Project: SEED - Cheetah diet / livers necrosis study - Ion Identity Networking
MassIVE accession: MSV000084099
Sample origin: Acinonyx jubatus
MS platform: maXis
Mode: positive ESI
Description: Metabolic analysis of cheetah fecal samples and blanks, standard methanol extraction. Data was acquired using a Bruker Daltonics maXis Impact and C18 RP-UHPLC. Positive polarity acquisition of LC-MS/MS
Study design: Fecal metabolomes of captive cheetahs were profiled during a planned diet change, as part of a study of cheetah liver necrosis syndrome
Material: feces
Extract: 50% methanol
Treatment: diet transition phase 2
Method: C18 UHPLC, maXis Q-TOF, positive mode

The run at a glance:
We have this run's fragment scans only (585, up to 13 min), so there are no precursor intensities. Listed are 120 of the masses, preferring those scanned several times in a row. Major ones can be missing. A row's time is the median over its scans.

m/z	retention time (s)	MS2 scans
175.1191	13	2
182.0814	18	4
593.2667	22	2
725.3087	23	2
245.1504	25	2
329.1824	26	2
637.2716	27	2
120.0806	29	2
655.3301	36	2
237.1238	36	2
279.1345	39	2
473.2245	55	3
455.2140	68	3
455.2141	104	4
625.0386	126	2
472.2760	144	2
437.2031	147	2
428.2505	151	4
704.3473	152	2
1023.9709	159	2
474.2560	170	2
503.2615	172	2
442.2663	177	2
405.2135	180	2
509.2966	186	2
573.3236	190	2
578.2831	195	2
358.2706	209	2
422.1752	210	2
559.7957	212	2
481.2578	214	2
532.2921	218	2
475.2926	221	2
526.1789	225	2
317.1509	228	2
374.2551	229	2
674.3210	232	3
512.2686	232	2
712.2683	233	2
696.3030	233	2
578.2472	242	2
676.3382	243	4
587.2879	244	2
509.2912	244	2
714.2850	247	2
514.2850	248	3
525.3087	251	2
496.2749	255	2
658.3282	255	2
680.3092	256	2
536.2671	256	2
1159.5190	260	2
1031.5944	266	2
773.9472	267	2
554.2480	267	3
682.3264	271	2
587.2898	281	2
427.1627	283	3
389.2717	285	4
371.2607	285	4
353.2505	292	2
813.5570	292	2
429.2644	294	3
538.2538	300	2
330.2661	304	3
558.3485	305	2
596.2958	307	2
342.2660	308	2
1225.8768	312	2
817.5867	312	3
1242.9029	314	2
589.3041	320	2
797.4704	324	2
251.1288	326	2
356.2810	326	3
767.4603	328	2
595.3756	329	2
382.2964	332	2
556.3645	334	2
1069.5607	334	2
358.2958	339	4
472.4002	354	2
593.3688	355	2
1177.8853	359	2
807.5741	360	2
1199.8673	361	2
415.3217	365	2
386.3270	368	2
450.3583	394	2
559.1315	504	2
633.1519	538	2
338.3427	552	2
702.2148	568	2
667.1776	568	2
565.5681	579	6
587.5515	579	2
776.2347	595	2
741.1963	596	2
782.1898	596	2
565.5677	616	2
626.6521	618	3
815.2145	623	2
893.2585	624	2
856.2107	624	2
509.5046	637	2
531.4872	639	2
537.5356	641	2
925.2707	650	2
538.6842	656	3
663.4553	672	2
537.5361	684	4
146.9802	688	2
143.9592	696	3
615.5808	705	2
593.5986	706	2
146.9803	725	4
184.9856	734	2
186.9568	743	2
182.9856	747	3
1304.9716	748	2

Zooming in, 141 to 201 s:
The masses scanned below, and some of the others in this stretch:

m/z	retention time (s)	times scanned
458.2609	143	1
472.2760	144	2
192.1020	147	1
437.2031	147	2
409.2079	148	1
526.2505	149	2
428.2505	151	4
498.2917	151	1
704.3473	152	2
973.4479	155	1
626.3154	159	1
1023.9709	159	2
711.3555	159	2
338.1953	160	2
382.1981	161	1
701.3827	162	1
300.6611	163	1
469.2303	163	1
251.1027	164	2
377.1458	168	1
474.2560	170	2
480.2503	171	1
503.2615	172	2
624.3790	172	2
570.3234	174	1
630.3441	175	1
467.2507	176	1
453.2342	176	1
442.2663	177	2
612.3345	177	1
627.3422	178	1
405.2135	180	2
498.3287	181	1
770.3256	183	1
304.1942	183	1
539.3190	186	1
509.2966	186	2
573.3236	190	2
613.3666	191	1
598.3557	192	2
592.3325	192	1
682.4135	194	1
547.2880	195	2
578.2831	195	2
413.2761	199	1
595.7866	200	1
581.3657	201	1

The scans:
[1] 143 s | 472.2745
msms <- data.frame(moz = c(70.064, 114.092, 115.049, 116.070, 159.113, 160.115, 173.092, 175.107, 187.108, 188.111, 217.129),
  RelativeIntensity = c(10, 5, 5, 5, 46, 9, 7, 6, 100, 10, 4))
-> Tentative composition C21H38N5O7+. Estimated probability 0.53.
Annotated peaks:
  70.064 C4H8N+
  114.092 C6H12NO+
  159.113 C7H15N2O2+
  173.092 C7H13N2O3+
  187.108 C8H15N2O3+
  217.129 C8H17N4O3+

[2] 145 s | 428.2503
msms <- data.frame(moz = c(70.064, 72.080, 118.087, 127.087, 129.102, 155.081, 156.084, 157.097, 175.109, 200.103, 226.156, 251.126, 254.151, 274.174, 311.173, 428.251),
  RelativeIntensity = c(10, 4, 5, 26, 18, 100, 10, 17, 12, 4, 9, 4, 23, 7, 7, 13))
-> C19H34N5O6+; most likely C19H33N5O6 as [M+H]+. No structure assigned. Estimated probability 0.97. Class: Polypeptides.
Annotated peaks:
  70.064 C4H8N+
  72.080 C4H10N+
  118.087 C5H12NO2+
  127.087 C6H11N2O+
  129.102 C6H13N2O+
  155.081 C7H11N2O2+
  157.097 C7H13N2O2+
  175.109 C7H15N2O3+
  200.103 C8H14N3O3+
  226.156 C11H20N3O2+
  254.151 C12H20N3O3+ loss of C7H14N2O3
  311.173 C14H23N4O4+ loss of C5H11NO2
  428.251 C19H34N5O6+ (precursor)
Structure candidates for C19H33N5O6 [M+H]+, most likely first:
  CC(C)C(NC(=O)CNC(=O)C(NC(=O)CNC(=O)C1CCCN1)C(C)C)C(=O)O: 0.29
  CC(C)C(N)C(=O)N1CCCC1C(=O)NCC(=O)NC(C(=O)NCC(=O)O)C(C)C: 0.05
  not listed: 0.66

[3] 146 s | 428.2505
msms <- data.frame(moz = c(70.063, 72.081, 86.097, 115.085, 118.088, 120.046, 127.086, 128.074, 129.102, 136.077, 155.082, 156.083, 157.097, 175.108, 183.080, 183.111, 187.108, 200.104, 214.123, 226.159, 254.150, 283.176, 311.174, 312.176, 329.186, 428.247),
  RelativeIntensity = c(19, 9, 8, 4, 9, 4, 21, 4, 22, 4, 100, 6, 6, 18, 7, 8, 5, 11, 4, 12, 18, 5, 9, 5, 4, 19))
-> C19H34N5O6+; most likely C19H33N5O6 as [M+H]+. No structure assigned. Estimated probability 0.97. Class: Polypeptides.
Annotated peaks:
  72.081 C4H10N+
  86.097 C5H12N+
  120.046 C7H6NO+
  129.102 C6H13N2O+
  136.077 C8H10NO+
  155.082 C7H11N2O2+
  157.097 C7H13N2O2+
  175.108 C7H15N2O3+
  183.080 C13H11O+
  183.111 C4H15N4O4+
  187.108 C8H15N2O3+
  200.104 C8H14N3O3+
  214.123 C14H16NO+
  226.159 C16H20N+
  254.150 C12H20N3O3+ loss of C7H14N2O3
  283.176 C13H23N4O3+ loss of C6H11NO3
  311.174 C14H23N4O4+ loss of C5H11NO2
  428.247 C19H34N5O6+ (precursor)
Structure candidates for C19H33N5O6 [M+H]+, most likely first:
  CC(C)C(NC(=O)CNC(=O)C(NC(=O)CNC(=O)C1CCCN1)C(C)C)C(=O)O: 0.29
  CC(C)C(N)C(=O)N1CCCC1C(=O)NCC(=O)NC(C(=O)NCC(=O)O)C(C)C: 0.05
  not listed: 0.66

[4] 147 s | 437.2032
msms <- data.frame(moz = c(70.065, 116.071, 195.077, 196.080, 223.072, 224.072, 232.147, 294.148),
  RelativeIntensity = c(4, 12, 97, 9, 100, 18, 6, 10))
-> Tentative composition C20H29N4O7+. Estimated probability 0.58.
Annotated peaks:
  70.065 C4H8N+
  116.071 C5H10NO2+
  195.077 C9H11N2O3+
  223.072 C10H11N2O4+
  224.072 C14H10NO2+

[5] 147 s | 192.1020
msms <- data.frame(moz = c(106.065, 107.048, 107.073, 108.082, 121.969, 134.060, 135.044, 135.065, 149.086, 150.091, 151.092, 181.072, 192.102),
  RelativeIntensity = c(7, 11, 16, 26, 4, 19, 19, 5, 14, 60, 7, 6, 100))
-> Composition C11H14NO2+; not identified further. Estimated probability 1.00. Class: Pyridines and derivatives.
Annotated peaks:
  106.065 C7H8N+ loss of C4H6O2
  107.048 C7H7O+ loss of C4H7NO
  108.082 C7H10N+ loss of C4H4O2
  134.060 C8H8NO+ loss of C3H6O
  135.044 C8H7O2+ loss of C3H7N
  150.091 C9H12NO+ loss of C2H2O
  192.102 C11H14NO2+ (precursor)

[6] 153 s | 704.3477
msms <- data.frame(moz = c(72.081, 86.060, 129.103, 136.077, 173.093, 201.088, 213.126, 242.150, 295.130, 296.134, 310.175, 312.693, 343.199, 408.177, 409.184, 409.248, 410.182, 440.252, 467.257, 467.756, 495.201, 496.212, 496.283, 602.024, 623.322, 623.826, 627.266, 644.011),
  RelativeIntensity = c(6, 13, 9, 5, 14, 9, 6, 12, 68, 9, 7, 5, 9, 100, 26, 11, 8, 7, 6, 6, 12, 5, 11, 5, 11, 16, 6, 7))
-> By mass alone: 86.060 C4H8NO+, 72.081 C4H10N+.

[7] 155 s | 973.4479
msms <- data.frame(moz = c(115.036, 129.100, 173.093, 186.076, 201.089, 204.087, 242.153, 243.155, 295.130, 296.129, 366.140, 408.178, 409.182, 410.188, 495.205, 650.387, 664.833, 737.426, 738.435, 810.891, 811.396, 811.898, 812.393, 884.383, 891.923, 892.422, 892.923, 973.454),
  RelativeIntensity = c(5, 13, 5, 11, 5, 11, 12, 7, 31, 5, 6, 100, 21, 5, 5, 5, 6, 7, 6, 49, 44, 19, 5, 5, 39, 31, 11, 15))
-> C38H66N10NaO18+; most likely C19H33N5O9 as [2M+Na]+. No structure assigned. Another ion of the same compound would help confirm this. Estimated probability 0.89.

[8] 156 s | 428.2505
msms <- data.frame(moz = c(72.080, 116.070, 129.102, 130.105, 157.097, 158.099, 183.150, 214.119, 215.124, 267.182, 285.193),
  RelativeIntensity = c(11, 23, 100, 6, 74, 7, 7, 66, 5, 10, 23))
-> Tentatively CC(C)C(NC(=O)CN)C(=O)NCC(=O)NC(C(=O)N1CCCC1C(=O)O)C(C)C or a related isomer (C19H33N5O6, [M+H]+). Estimated probability 0.61. Class: Polypeptides.
Annotated peaks:
  72.080 C4H10N+
  116.070 C5H10NO2+
  129.102 C6H13N2O+
  157.097 C7H13N2O2+
  183.150 C10H19N2O+
  214.119 C9H16N3O3+
  285.193 C13H25N4O3+ loss of C6H9NO3

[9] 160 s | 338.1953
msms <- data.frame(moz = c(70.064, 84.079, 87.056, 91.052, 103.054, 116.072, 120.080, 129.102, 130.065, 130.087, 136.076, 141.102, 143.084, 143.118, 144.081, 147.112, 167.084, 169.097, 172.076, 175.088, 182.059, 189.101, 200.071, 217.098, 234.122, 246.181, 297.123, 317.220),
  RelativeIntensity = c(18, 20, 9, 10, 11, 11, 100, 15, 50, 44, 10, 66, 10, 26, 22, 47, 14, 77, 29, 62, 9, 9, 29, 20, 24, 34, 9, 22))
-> Tentative composition C16H29NNaO5+. Another ion of the same compound would help confirm this.

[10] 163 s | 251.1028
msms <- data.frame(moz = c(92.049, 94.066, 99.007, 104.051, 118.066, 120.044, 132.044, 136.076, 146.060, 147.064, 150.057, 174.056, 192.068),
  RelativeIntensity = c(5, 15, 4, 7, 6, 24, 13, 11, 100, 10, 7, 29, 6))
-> [M+H]+ of C12H14N2O4; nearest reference CC(=O)NC(CC(=O)c1ccccc1N)C(=O)O, or a close isomer.
Annotated peaks:
  94.066 C6H8N+ loss of C6H7NO4
  99.007 C4H3O3+ loss of C8H12N2O
  120.044 C7H6NO+ loss of C5H9NO3
  132.044 C8H6NO+ loss of C4H9NO3
  136.076 C8H10NO+ loss of C4H5NO3
  146.060 C9H8NO+ loss of C3H7NO3
  174.056 C10H8NO2+ loss of C2H7NO2

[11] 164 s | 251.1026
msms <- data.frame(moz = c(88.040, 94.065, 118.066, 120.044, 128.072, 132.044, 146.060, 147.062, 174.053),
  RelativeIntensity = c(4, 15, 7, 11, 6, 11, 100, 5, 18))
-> [M+H]+ of C12H14N2O4; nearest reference C(C(=O)c1ccccc1N)C(NC(C)=O)C(=O)O, or a close isomer.
Annotated peaks:
  88.040 C3H6NO2+ loss of C9H9NO2
  94.065 C6H8N+ loss of C6H7NO4
  120.044 C7H6NO+ loss of C5H9NO3
  132.044 C8H6NO+ loss of C4H9NO3
  146.060 C9H8NO+ loss of C3H7NO3

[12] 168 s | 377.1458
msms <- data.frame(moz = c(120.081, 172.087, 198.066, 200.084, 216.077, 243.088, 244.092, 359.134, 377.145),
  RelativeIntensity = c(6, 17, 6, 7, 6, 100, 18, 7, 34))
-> [M+H]+ of C17H20N4O6. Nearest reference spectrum Riboflavin, c1(C)cc2c(cc1C)nc1c(=O)[nH]c(=O)nc-1n2CC(O)C(O)C(O)CO; the fit is partial, so an isomer is as likely. (Pteridines and derivatives).
Annotated peaks:
  172.087 C10H10N3+
  198.066 C11H8N3O+ loss of C6H13NO5
  359.134 C17H19N4O5+ loss of H2O
  377.145 C17H21N4O6+ (precursor)

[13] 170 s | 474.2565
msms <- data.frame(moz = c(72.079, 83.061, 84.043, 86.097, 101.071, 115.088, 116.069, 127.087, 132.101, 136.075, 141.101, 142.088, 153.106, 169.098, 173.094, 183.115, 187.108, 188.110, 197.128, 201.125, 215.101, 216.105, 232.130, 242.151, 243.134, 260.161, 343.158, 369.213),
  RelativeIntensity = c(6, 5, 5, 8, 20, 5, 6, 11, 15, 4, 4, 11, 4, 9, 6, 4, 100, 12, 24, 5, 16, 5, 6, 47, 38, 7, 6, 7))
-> C20H36N5O8+; most likely C20H35N5O8 as [M+H]+. No structure assigned. Estimated probability 0.92.
Annotated peaks:
  83.061 C4H7N2+
  86.097 C5H12N+
  101.071 C4H9N2O+
  115.088 C5H11N2O+
  127.087 C6H11N2O+
  132.101 C6H14NO2+
  136.075 C8H10NO+
  169.098 C8H13N2O2+
  187.108 C8H15N2O3+
  197.128 C10H17N2O2+
  201.125 C9H17N2O3+
  215.101 C4H15N4O6+
  232.130 C9H18N3O4+
  242.151 C11H20N3O3+
  243.134 C11H19N2O4+
  260.161 C11H22N3O4+
  369.213 C17H29N4O5+ loss of C3H7NO3

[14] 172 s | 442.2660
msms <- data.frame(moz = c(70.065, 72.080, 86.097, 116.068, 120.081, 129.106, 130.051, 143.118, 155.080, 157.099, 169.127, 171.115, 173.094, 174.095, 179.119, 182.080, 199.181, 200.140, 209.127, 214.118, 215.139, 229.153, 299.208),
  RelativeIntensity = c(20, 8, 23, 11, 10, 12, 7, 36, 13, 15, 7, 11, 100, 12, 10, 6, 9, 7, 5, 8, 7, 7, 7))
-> C20H36N5O6+; most likely C20H35N5O6 as [M+H]+. No structure assigned. Estimated probability 0.94. Class: Polypeptides.
Annotated peaks:
  70.065 C4H8N+
  72.080 C4H10N+
  86.097 C5H12N+
  120.081 C8H10N+
  130.051 C5H8NO3+
  143.118 C7H15N2O+
  157.099 C7H13N2O2+
  171.115 C8H15N2O2+
  173.094 C7H13N2O3+
  179.119 C10H15N2O+
  199.181 C11H23N2O+
  200.140 C9H18N3O2+
  214.118 C9H16N3O3+
  215.139 C10H19N2O3+
  299.208 C14H27N4O3+ loss of C6H9NO3

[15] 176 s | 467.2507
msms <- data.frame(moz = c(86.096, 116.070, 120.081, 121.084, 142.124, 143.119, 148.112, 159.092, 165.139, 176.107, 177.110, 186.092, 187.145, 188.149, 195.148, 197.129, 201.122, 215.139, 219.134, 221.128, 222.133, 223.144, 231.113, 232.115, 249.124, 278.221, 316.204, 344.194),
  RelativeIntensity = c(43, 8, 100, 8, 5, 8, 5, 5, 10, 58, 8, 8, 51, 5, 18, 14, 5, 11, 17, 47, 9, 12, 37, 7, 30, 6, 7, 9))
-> C22H35N4O7+; most likely C22H34N4O7 as [M+H]+. No structure assigned. Estimated probability 0.99. Class: Polypeptides.
Annotated peaks:
  86.096 C5H12N+
  120.081 C8H10N+
  142.124 C8H16NO+
  143.119 C7H15N2O+
  148.112 C10H14N+
  159.092 C10H11N2+
  165.139 C10H17N2+
  176.107 C11H14NO+
  186.092 C12H12NO+
  187.145 C9H19N2O2+
  195.148 C11H19N2O+
  197.129 C10H17N2O2+
  201.122 C9H17N2O3+
  215.139 C10H19N2O3+
  219.134 C9H19N2O4+
  221.128 C12H17N2O2+
  223.144 C12H19N2O2+
  231.113 C13H15N2O2+
  249.124 C13H17N2O3+
  316.204 C18H26N3O2+ loss of C4H9NO5
Structure candidates for C22H34N4O7 [M+H]+, most likely first:
  CC(C)CC(NC(=O)C(NC(=O)C(N)Cc1ccccc1)C(C)O)C(=O)NC(CO)C(=O)O (in silico): 0.16
  CCC(C)C(NC(=O)C(NC(=O)C(N)Cc1ccccc1)C(C)O)C(=O)NC(CO)C(=O)O (in silico): 0.07
  not listed: 0.77

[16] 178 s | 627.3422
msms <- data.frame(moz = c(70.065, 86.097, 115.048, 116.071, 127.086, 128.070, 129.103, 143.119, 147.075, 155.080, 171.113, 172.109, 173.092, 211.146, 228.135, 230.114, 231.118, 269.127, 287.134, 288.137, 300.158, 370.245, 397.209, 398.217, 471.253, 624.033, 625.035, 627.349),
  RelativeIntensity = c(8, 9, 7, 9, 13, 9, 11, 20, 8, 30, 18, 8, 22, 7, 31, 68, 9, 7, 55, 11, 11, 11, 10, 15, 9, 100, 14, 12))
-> By mass alone: 116.071 C5H10NO2+, 86.097 C5H12N+, 70.065 C4H8N+.

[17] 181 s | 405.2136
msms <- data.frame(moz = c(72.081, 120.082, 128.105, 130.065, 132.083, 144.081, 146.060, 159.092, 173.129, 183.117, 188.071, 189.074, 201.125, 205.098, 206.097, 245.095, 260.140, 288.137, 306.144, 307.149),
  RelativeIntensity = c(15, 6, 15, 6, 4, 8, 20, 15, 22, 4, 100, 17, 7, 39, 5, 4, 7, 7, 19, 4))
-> [M+H]+ of C20H28N4O5; probably CC(C)C(N)C(=O)NC(C(=O)NC(Cc1c[nH]c2ccccc12)C(=O)O)C(C)O or a near isomer. Estimated probability 0.73. Class: Polypeptides.
Annotated peaks:
  72.081 C4H10N+
  120.082 C8H10N+
  130.065 C9H8N+
  144.081 C10H10N+
  146.060 C9H8NO+
  159.092 C10H11N2+
  173.129 C8H17N2O2+
  183.117 C14H15+
  188.071 C11H10NO2+
  201.125 C9H17N2O3+
  205.098 C11H13N2O2+
  206.097 C15H12N+
  260.140 C14H18N3O2+ loss of C6H11NO3
  306.144 C15H20N3O4+ loss of C5H9NO

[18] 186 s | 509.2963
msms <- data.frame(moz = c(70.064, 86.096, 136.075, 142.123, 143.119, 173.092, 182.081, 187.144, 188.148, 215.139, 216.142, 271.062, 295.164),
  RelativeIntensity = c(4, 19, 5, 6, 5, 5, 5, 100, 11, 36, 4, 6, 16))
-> C25H41N4O7+; most likely C25H40N4O7 as [M+H]+. No structure assigned. Estimated probability 0.98. Class: Polypeptides.
Annotated peaks:
  70.064 C4H8N+
  86.096 C5H12N+
  142.123 C8H16NO+
  143.119 C7H15N2O+
  173.092 C7H13N2O3+
  182.081 C9H12NO3+
  187.144 C9H19N2O2+
  215.139 C10H19N2O3+
Structure candidates for C25H40N4O7 [M+H]+, most likely first:
  CCC(C)C(NC(=O)C(N)C(C)O)C(=O)NC(CC(C)C)C(=O)NC(Cc1ccc(O)cc1)C(=O)O (in silico): 0.07
  CC(C)CC(NC(=O)C(CC(C)C)NC(=O)C(N)C(C)O)C(=O)NC(Cc1ccc(O)cc1)C(=O)O (in silico): 0.04
  not listed: 0.89

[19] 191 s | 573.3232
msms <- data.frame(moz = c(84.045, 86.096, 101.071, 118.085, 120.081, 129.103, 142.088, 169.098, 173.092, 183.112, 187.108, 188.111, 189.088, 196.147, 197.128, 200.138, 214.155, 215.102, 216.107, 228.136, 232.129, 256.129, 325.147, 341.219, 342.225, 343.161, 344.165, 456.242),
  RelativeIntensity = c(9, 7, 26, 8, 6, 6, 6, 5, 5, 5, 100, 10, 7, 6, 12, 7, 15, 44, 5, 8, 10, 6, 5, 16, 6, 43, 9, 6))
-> C25H45N6O9+; most likely C25H44N6O9 as [M+H]+. No structure assigned. Estimated probability 0.92. Class: Carboxylic acids and derivatives.
Annotated peaks:
  84.045 C4H6NO+
  86.096 C5H12N+
  101.071 C4H9N2O+
  120.081 C8H10N+
  129.103 C6H13N2O+
  142.088 C7H12NO2+
  169.098 C8H13N2O2+
  173.092 C7H13N2O3+
  187.108 C8H15N2O3+
  197.128 C10H17N2O2+
  214.155 C10H20N3O2+
  215.102 C9H15N2O4+
  232.129 C9H18N3O4+
  256.129 C11H18N3O4+
  325.147 C9H21N6O7+
  343.161 C14H23N4O6+
Structure candidates for C25H44N6O9 [M+H]+, most likely first:
  CC(C)CC(NC(=O)C(CCC(N)=O)NC(=O)C(NC(=O)C(N)CC(=O)O)C(C)C)C(=O)NC(C(=O)O)C(C)C (in silico): 0.07
  CCC(C)C(NC(=O)C(CCC(N)=O)NC(=O)C(NC(=O)C(N)CC(=O)O)C(C)C)C(=O)NC(C(=O)O)C(C)C (in silico): 0.04
  not listed: 0.89

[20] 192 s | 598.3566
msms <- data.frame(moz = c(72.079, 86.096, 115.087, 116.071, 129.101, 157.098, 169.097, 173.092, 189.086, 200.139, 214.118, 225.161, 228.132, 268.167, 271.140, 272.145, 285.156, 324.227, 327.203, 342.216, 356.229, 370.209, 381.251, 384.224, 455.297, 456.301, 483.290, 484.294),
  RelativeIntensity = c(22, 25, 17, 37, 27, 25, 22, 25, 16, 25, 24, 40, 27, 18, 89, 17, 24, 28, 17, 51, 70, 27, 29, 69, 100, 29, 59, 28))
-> C27H48N7O8+; most likely C27H47N7O8 as [M+H]+. No structure assigned. Estimated probability 0.80. Class: Polypeptides.
Annotated peaks:
  86.096 C5H12N+
  115.087 C5H11N2O+
  116.071 C5H10NO2+
  157.098 C7H13N2O2+
  169.097 C8H13N2O2+
  173.092 C7H13N2O3+
  200.139 C9H18N3O2+
  214.118 C9H16N3O3+
  225.161 C12H21N2O2+
  228.132 C5H18N5O5+
  268.167 C13H22N3O3+
  483.290 C22H39N6O6+ loss of C5H9NO2

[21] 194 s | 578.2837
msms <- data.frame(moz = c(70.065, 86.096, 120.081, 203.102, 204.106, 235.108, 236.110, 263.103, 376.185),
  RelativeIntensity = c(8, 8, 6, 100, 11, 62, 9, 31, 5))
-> C27H40N5O9+; most likely C27H39N5O9 as [M+H]+. No structure assigned. Estimated probability 0.98. Class: Polypeptides.
Annotated peaks:
  70.065 C4H8N+
  86.096 C5H12N+
  120.081 C8H10N+
  203.102 C8H15N2O4+
  235.108 C12H15N2O3+
  263.103 C13H15N2O4+
Structure candidates for C27H39N5O9 [M+H]+, most likely first:
  CC(C)CC(NC(=O)C(Cc1ccccc1)NC(=O)C(N)CC(=O)O)C(=O)N1CCCC1C(=O)NC(CO)C(=O)O (in silico): 0.11
  CCC(C)C(NC(=O)C(Cc1ccccc1)NC(=O)C(N)CC(=O)O)C(=O)N1CCCC1C(=O)NC(CO)C(=O)O (in silico): 0.07
  not listed: 0.82

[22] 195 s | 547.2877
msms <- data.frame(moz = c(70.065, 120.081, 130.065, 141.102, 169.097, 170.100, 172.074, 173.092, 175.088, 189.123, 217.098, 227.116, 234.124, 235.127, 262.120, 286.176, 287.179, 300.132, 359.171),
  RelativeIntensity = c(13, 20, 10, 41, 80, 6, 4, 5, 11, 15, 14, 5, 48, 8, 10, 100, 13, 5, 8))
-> C26H39N6O7+; most likely C26H38N6O7 as [M+H]+. No structure assigned. Estimated probability 0.99. Class: Polypeptides.
Annotated peaks:
  70.065 C4H8N+
  120.081 C8H10N+
  130.065 C9H8N+
  141.102 C7H13N2O+
  169.097 C8H13N2O2+
  173.092 C7H13N2O3+
  175.088 C10H11N2O+
  217.098 C12H13N2O2+
  234.124 C12H16N3O2+
  262.120 C13H16N3O3+
  286.176 C13H24N3O4+
  300.132 C11H18N5O5+
Structure candidates for C26H38N6O7 [M+H]+, most likely first:
  CC(NC(=O)C1CCCN1C(=O)C(Cc1ccccc1)NC(=O)C(N)CC(N)=O)C(=O)NC(C(=O)O)C(C)C (in silico): 0.23
  not listed: 0.77

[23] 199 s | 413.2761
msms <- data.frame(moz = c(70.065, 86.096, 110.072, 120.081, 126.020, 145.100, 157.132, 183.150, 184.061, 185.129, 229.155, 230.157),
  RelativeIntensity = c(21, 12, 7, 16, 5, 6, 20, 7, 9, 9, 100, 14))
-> C20H37N4O5+; most likely C20H36N4O5 as [M+H]+. No structure assigned. Estimated probability 0.97. Class: Polypeptides.
Annotated peaks:
  70.065 C4H8N+
  86.096 C5H12N+
  110.072 C5H8N3+
  120.081 C8H10N+
  126.020 C5H4NO3+
  183.150 C10H19N2O+
  184.061 C8H10NO4+
  185.129 C9H17N2O2+
  229.155 C11H21N2O3+ loss of C9H16N2O2

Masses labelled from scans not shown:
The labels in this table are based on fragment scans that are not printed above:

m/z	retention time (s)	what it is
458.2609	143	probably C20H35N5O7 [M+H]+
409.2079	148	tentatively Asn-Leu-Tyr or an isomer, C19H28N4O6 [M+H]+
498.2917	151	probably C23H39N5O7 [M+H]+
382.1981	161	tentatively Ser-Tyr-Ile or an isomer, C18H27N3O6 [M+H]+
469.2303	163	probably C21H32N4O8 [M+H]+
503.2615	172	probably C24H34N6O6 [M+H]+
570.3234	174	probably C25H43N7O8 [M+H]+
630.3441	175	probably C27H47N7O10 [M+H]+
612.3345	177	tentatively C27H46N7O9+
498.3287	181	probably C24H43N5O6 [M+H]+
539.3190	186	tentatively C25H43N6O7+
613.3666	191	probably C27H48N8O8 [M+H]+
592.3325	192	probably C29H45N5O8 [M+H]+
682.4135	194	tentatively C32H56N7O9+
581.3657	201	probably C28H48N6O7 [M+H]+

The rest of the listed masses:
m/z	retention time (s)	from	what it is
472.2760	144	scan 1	tentatively C21H38N5O7+
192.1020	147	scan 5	C11H14NO2+
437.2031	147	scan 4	tentatively C20H29N4O7+
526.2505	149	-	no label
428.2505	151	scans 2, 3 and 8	tentatively CC(C)C(NC(=O)CN)C(=O)NCC(=O)NC(C(=O)N1CCCC1C(=O)O)C(C)C or an isomer, C19H33N5O6 [M+H]+
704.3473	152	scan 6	no label
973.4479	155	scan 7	probably C19H33N5O9 [2M+Na]+
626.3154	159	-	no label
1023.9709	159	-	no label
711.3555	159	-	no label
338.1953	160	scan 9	tentatively C16H29NNaO5+
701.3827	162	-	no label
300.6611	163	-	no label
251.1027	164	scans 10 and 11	tentatively CC(=O)NC(CC(=O)c1ccccc1N)C(=O)O or an isomer, C12H14N2O4 [M+H]+
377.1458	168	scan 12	tentatively Riboflavin or an isomer, C17H20N4O6 [M+H]+
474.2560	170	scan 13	probably C20H35N5O8 [M+H]+
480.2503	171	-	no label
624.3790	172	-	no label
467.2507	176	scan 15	probably C22H34N4O7 [M+H]+
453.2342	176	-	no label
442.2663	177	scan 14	probably C20H35N5O6 [M+H]+
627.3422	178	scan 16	no label
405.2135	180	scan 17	likely CC(C)C(N)C(=O)NC(C(=O)NC(Cc1c[nH]c2ccccc12)C(=O)O)C(C)O or an isomer, C20H28N4O5 [M+H]+
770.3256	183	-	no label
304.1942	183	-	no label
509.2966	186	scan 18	probably C25H40N4O7 [M+H]+
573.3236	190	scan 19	probably C25H44N6O9 [M+H]+
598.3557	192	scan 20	probably C27H47N7O8 [M+H]+
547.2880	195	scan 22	probably C26H38N6O7 [M+H]+
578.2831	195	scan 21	probably C27H39N5O9 [M+H]+
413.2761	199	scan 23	probably C20H36N4O5 [M+H]+
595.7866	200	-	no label